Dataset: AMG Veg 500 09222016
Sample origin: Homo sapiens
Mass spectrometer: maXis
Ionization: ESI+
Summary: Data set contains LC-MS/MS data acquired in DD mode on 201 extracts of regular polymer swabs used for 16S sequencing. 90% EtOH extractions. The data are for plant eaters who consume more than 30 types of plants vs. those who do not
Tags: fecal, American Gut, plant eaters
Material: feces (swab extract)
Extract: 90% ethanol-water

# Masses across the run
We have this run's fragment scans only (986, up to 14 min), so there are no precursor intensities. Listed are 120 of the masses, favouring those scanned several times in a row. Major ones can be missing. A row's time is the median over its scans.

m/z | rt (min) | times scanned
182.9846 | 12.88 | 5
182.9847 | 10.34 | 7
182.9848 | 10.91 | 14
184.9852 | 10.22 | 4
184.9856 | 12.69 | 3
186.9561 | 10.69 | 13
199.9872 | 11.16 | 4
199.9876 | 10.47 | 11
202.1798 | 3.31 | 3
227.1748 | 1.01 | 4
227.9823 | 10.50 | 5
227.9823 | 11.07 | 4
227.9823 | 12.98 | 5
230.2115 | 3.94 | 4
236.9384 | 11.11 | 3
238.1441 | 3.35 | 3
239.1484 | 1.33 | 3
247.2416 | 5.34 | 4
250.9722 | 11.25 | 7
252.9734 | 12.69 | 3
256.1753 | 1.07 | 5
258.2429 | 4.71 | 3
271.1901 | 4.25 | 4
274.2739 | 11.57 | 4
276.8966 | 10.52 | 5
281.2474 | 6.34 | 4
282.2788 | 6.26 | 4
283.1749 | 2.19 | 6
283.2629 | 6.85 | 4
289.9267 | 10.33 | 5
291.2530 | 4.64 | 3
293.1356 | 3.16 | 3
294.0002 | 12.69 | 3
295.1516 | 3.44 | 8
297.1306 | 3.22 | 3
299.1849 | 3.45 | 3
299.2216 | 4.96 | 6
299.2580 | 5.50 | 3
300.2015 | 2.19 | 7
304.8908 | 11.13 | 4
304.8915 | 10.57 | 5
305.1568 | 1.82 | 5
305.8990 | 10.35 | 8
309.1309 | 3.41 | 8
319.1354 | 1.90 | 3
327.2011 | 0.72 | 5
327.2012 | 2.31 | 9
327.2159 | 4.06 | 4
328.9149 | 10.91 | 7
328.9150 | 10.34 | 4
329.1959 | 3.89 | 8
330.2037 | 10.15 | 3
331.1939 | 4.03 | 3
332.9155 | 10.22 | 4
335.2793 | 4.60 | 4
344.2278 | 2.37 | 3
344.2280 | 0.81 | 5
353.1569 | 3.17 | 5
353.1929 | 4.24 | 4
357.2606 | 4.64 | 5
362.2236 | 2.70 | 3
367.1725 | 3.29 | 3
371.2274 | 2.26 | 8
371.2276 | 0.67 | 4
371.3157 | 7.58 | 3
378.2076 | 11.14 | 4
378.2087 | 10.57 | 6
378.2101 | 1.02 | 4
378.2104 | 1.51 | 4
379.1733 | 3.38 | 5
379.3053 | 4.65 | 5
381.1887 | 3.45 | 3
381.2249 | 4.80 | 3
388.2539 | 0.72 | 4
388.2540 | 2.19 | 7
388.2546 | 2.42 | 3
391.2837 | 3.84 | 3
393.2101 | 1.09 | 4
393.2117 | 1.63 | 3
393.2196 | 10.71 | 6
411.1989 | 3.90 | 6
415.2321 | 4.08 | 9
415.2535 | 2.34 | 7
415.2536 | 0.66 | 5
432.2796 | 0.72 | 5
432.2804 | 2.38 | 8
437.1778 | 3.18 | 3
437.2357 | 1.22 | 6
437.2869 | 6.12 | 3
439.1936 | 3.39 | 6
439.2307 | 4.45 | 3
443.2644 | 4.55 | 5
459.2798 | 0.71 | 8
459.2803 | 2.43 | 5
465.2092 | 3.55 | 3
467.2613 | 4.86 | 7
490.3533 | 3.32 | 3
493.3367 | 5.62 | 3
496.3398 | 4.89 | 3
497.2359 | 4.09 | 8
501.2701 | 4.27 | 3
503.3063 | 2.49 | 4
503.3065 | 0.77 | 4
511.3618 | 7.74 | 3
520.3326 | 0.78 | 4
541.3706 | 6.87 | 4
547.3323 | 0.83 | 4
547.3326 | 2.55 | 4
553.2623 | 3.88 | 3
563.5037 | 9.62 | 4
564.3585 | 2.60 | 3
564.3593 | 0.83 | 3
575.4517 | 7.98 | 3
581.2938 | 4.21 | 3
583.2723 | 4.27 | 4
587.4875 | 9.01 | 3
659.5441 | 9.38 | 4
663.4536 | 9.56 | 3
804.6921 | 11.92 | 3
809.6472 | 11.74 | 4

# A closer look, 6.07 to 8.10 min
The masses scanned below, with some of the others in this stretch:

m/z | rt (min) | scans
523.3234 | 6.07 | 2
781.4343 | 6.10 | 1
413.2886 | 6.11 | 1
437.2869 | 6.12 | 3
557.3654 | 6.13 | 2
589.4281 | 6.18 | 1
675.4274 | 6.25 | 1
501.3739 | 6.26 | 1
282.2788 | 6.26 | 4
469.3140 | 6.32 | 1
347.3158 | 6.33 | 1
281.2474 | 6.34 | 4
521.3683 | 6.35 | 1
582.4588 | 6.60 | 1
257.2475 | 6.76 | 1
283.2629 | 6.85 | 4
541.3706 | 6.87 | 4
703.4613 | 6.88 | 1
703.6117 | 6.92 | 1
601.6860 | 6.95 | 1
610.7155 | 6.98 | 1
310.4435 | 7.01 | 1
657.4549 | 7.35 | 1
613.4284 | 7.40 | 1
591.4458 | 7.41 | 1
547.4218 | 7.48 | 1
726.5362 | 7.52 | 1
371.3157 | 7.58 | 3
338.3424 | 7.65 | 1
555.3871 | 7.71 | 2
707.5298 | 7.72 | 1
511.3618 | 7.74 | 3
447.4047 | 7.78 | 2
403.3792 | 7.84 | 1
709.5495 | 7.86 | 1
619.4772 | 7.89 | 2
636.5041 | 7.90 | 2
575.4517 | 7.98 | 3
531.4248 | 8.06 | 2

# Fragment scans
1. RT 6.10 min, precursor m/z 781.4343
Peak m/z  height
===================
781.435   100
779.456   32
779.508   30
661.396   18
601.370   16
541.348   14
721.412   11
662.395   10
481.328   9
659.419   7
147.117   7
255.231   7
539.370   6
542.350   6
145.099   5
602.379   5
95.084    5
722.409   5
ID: Best ion formula, uncertain: C41H65O14+. A better scan would help confirm this.

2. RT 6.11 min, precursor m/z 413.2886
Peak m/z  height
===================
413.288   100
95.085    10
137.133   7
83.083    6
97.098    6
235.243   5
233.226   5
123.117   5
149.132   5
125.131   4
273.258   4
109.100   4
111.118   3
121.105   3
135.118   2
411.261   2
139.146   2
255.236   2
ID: Composition C23H41O6+; not identified further.

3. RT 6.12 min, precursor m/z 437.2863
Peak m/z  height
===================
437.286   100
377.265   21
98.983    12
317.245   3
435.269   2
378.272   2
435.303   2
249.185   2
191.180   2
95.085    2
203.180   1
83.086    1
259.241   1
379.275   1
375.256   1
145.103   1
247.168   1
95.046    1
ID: Best ion formula, uncertain: C23H42NaO6+.
Peaks:
  m/z 83.086 C6H11+
  m/z 95.046 C4H8NaO+
  m/z 95.085 C7H11+
  m/z 259.241 C19H31+
  m/z 317.245 C21H33O2+
  m/z 437.286 C23H42NaO6+ (precursor)

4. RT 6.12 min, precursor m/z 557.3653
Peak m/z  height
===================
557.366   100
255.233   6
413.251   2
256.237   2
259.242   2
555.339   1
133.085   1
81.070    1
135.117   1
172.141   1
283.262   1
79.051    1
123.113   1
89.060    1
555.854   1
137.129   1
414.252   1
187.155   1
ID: Composition C28H54NaO9+; not identified further. A better scan would help confirm this.

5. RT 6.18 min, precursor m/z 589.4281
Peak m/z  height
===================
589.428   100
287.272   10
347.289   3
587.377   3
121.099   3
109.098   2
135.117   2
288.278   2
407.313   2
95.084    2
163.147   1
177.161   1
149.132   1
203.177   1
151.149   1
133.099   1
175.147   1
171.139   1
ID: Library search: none. No confident formula. Fragments with one fitting formula: 163.147 C12H19+, 149.132 C11H17+, 135.117 C10H15+, 95.084 C7H11+.

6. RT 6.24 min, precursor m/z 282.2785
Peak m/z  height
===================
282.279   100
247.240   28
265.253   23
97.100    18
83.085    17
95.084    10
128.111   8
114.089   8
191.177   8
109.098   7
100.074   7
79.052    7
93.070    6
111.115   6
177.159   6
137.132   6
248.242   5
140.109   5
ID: [M+H]+ of FA 18:1 amide, C18H35NO.

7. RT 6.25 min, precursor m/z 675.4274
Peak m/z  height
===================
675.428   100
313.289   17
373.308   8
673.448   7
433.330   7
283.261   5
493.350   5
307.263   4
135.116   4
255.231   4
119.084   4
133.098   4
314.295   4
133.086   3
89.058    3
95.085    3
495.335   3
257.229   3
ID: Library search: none. No confident formula. Fragments with one fitting formula: 135.116 C10H15+, 133.086 C6H13O3+, 95.085 C7H11+. Commonly read as 133.086 (polyethylene glycol unit), though other structures fit.

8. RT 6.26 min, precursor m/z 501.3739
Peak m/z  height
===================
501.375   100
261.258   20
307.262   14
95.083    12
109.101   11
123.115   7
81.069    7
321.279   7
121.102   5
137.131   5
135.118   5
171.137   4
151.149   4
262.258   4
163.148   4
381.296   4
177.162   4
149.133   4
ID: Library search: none. No confident formula. Fragments with one fitting formula: 171.137 C10H19O2+, 163.148 C12H19+, 137.131 C10H17+, 123.115 C9H15+, 109.101 C8H13+, 81.069 C6H9+.

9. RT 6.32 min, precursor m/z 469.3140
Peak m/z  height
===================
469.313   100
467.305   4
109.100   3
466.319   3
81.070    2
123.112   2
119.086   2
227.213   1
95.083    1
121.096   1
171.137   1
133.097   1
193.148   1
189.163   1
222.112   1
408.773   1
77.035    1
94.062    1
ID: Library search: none. No confident formula. Fragments with one fitting formula: 133.097 C5H13N2O2+, 121.096 C4H13N2O2+, 81.070 C6H9+.

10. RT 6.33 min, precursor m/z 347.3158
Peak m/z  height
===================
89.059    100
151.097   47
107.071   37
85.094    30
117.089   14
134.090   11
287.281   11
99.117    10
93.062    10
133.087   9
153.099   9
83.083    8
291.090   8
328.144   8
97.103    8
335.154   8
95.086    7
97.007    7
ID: C20H43O4+; most likely C20H42O4 as [M+H]+. No structure assigned.

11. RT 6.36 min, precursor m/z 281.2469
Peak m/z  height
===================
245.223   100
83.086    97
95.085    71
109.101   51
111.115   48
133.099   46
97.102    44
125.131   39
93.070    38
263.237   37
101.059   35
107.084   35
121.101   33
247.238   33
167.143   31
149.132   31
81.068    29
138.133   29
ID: Composition C18H33O2+; not identified further.

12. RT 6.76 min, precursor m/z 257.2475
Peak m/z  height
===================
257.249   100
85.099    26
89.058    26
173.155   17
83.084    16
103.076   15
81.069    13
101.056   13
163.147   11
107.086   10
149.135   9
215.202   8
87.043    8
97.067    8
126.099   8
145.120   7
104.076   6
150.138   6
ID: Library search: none. No confident formula.

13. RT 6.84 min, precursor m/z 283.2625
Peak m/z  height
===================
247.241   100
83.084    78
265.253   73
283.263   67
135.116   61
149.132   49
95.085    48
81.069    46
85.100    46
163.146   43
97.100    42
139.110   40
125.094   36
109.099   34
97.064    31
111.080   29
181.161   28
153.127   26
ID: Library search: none. No confident formula. Neutral losses: 2 H2O to 247.241. Fragments with one fitting formula: 153.127 C10H17O+, 111.080 C7H11O+, 97.100 C7H13+, 95.085 C7H11+, 81.069 C6H9+.

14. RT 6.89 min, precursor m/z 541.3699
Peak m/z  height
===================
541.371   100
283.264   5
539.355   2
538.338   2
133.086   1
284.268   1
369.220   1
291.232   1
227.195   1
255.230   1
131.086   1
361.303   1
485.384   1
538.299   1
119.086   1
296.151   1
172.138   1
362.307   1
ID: Composition C28H54NaO8+; not identified further. A better scan would help confirm this.

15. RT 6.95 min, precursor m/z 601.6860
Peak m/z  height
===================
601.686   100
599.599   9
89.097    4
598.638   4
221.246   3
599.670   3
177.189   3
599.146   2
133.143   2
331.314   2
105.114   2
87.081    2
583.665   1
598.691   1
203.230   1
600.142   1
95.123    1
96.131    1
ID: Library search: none. No confident formula. Fragments with one fitting formula: 87.081 C5H11O+.

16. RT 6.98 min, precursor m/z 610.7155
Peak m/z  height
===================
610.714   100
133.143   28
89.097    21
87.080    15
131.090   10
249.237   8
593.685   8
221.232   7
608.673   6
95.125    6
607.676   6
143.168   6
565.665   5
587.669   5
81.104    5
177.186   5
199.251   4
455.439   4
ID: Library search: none. No confident formula. Neutral losses: NH3 to 593.685. Fragments with one fitting formula: 133.143 C5H17N4+, 87.080 C5H11O+.

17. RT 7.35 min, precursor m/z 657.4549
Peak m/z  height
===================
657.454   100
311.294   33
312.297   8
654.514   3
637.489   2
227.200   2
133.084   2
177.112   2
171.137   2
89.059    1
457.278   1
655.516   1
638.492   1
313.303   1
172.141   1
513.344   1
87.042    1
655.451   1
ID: Tentatively CCCCCCCCCCCC(=O)OCCOCCOCCOCCOCCOCCOCCOC(=O)CCCCCCC or a related isomer (C34H66O10, [M+Na]+).
Structure candidates for C34H66O10 [M+Na]+, most likely first:
  CCCCCCCCCCCC(=O)OCCOCCOCCOCCOCCOCCOCCOC(=O)CCCCCCC (29%)
  CCCCCCCCCCCC(=O)OCCOCCOCCOCCOCCOCCOCCOC(=O)C(CC)CCCC (24%)
  other (47%)
Peaks:
  m/z 171.137 C10H19O2+
  m/z 227.200 C14H27O2+
  m/z 311.294 C20H39O2+
  m/z 657.454 C34H66NaO10+ (precursor)

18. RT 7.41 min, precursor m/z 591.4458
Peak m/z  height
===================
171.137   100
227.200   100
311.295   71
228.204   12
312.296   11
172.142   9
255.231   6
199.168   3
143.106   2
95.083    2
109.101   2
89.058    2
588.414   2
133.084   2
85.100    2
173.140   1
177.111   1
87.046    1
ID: [M+H]+ of C32H62O9; probably CCCCCCCCCCCC(=O)OCCOCCOCCOCCOCCOCCOC(=O)CCCCCCC or a near isomer.
Peaks:
  m/z 171.137 C10H19O2+
  m/z 227.200 C14H27O2+
  m/z 255.231 C16H31O2+

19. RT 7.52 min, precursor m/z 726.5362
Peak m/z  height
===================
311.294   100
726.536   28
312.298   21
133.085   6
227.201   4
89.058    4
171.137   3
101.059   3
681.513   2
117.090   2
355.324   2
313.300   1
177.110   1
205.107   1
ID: C37H76NO12+; most likely C37H72O12 as [M+NH4]+. No structure assigned.
Structure candidates for C37H72O12 [M+NH4]+, most likely first:
  CCCCCCCCCCCCCCCCCC(=O)OCCOCCOCCOCCOCCOCCOCCOCCOCCC(=O)O (45%)
  CCCCCCCCCCCCCCCCCC(=O)OCCOCCOCCOCCOCCOCCOCCOCCOCC(=O)OC (20%)
  other (35%)
Peaks:
  m/z 133.085 C6H13O3+
  m/z 311.294 C20H39O2+
  m/z 726.536 C37H76NO12+ (precursor)

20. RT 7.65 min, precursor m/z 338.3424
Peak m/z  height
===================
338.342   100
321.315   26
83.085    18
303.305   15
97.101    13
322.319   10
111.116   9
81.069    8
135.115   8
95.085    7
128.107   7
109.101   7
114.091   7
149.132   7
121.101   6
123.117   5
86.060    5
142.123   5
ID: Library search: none. No confident formula. Neutral losses: NH3 to 321.315, H2O + NH3 to 303.305. Fragments with one fitting formula: 135.115 C10H15+, 128.107 C7H14NO+, 123.117 C9H15+, 121.101 C9H13+, 114.091 C6H12NO+, 111.116 C8H15+, 109.101 C8H13+, 97.101 C7H13+, 95.085 C7H11+, 86.060 C4H8NO+, 83.085 C6H11+, 81.069 C6H9+.

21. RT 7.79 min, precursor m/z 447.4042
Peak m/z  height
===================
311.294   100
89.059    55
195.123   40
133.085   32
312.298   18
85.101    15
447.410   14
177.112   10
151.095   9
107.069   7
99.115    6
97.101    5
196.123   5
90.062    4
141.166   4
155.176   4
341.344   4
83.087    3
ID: C26H55O5+; most likely C26H54O5 as [M+H]+. No structure assigned. A better scan would help confirm this.
Structure candidates for C26H54O5 [M+H]+, most likely first:
  2-[2-[2-(2-octadecoxyethoxy)ethoxy]ethoxy]ethanol, CCCCCCCCCCCCCCCCCCOCCOCCOCCOCCO (40%)
  other (60%)
Peaks:
  m/z 85.101 C6H13+
  m/z 97.101 C7H13+
  m/z 99.115 C7H15+
  m/z 107.069 C4H11O3+
  m/z 195.123 C8H19O5+

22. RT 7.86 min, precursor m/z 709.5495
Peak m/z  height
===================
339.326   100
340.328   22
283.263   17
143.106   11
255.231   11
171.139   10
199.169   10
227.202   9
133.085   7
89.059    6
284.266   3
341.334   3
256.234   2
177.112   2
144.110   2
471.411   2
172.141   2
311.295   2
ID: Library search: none. No confident formula. Fragments with one fitting formula: 143.106 C8H15O2+, 133.085 C6H13O3+, 89.059 C4H9O2+.

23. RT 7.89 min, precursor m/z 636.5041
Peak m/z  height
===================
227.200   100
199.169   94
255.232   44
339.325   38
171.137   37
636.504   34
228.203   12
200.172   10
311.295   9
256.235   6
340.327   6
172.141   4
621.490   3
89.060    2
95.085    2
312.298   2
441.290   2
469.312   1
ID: Best ion formula, uncertain: C34H70NO9+.
Structure candidates for C34H66O9 [M+NH4]+, most likely first:
  CCCCCCCCCCCCCC(=O)OCCOCCOCCOCCOCCOCCOC(=O)CCCCCCC (in silico) (15%)
  other (85%)
Peaks:
  m/z 171.137 C10H19O2+
  m/z 199.169 C12H23O2+
  m/z 227.200 C14H27O2+
  m/z 339.325 C22H43O2+
  m/z 636.504 C34H70NO9+ (precursor)

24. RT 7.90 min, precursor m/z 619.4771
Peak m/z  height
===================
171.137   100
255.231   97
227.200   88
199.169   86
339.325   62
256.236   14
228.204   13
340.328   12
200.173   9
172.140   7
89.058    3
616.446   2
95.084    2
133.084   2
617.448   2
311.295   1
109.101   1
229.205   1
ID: Best ion formula, uncertain: C34H67O9+. Another ion of the same compound would help confirm this.
Peaks:
  m/z 171.137 C10H19O2+
  m/z 199.169 C12H23O2+
  m/z 227.200 C14H27O2+
  m/z 255.231 C16H31O2+
  m/z 339.325 C22H43O2+

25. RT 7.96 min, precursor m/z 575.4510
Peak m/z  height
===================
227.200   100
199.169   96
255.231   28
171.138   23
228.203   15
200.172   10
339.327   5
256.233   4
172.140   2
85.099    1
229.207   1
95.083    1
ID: [M+H]+ of C32H62O8; probably CCCCCCCCCCCC(=O)OCCOCCOCCOCCOCCOC(=O)CCCCCCCCC or a near isomer.
Peaks:
  m/z 171.138 C10H19O2+
  m/z 199.169 C12H23O2+
  m/z 227.200 C14H27O2+
  m/z 255.231 C16H31O2+

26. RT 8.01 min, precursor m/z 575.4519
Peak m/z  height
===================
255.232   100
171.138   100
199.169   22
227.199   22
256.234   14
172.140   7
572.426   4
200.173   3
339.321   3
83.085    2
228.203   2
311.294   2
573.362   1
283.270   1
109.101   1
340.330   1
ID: Best ion formula, uncertain: C32H63O8+. A better scan would help confirm this.

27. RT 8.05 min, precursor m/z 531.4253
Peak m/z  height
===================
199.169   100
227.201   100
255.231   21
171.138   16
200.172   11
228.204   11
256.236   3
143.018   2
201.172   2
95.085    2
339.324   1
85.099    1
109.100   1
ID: Best ion formula, uncertain: C30H59O7+.
Structure candidates for C30H58O7 [M+H]+, most likely first:
  CCCCCCCCCCCC(=O)OCCOCCOCCOCCOC(=O)CCCCCCCCC (48%)
  other (52%)
Peaks:
  m/z 171.138 C10H19O2+
  m/z 199.169 C12H23O2+
  m/z 255.231 C16H31O2+

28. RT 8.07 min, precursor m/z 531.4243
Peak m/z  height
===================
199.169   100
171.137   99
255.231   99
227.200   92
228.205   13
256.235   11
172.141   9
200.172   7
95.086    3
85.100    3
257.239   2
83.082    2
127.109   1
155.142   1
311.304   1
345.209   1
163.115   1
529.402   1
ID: Best ion formula, uncertain: C30H59O7+.
Structure candidates for C30H58O7 [M+H]+, most likely first:
  CCCCCCCCCCCC(=O)OCCOCCOCCOCCOC(=O)CCCCCCCCC (48%)
  other (52%)
Peaks:
  m/z 171.137 C10H19O2+
  m/z 199.169 C12H23O2+
  m/z 227.200 C14H27O2+
  m/z 255.231 C16H31O2+

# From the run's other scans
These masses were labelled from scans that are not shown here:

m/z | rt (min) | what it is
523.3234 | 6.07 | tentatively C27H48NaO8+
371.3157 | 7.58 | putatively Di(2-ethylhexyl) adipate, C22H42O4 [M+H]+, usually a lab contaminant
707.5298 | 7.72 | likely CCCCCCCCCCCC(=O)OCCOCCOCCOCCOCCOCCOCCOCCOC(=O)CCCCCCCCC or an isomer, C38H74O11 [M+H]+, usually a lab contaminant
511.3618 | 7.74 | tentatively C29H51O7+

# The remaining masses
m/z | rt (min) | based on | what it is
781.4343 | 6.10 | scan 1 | tentatively C41H65O14+
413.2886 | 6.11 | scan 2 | probably C23H41O6+
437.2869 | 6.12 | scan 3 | tentatively C23H42NaO6+
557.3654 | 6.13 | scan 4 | probably C28H54NaO9+
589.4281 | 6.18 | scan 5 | unlabelled
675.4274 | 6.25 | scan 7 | unlabelled
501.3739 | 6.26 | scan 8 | unlabelled
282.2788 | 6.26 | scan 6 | likely FA 18:1 amide, C18H35NO [M+H]+, usually a lab contaminant
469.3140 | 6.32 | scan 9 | unlabelled
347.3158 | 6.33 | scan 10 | probably C20H42O4 [M+H]+
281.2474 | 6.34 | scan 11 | probably C18H33O2+
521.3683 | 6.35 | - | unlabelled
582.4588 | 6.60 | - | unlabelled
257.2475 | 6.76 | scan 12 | unlabelled
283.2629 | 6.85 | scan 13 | unlabelled
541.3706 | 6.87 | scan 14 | probably C28H54NaO8+
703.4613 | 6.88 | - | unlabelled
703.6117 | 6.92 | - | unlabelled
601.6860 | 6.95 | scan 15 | unlabelled
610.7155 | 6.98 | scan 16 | unlabelled
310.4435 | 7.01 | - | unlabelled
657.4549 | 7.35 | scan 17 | tentatively CCCCCCCCCCCC(=O)OCCOCCOCCOCCOCCOCCOCCOC(=O)CCCCCCC or an isomer, C34H66O10 [M+Na]+, usually a lab contaminant
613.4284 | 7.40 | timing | probably [M+Na]+ of the molecule that gives 591.4458 (C32H62O9), usually a lab contaminant
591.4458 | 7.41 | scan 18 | likely CCCCCCCCCCCC(=O)OCCOCCOCCOCCOCCOCCOC(=O)CCCCCCC or an isomer, C32H62O9 [M+H]+, usually a lab contaminant
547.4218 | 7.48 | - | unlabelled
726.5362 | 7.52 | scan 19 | probably C37H72O12 [M+NH4]+
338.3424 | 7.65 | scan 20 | unlabelled
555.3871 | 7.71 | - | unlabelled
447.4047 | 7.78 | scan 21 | probably C26H54O5 [M+H]+
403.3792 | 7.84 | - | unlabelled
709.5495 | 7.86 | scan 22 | unlabelled
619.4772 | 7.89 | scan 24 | tentatively C34H67O9+
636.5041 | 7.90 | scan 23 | tentatively C34H70NO9+
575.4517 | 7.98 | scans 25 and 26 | likely CCCCCCCCCCCC(=O)OCCOCCOCCOCCOCCOC(=O)CCCCCCCCC or an isomer, C32H62O8 [M+H]+, usually a lab contaminant
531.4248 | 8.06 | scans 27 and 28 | tentatively C30H59O7+

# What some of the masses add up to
- At 7.41 min, 2 masses probably come from one molecule, likely CCCCCCCCCCCC(=O)OCCOCCOCCOCCOCCOCCOC(=O)CCCCCCC or an isomer (C32H62O9), usually a lab contaminant: 591.4458 [M+H]+ and 613.4284 [M+Na]+.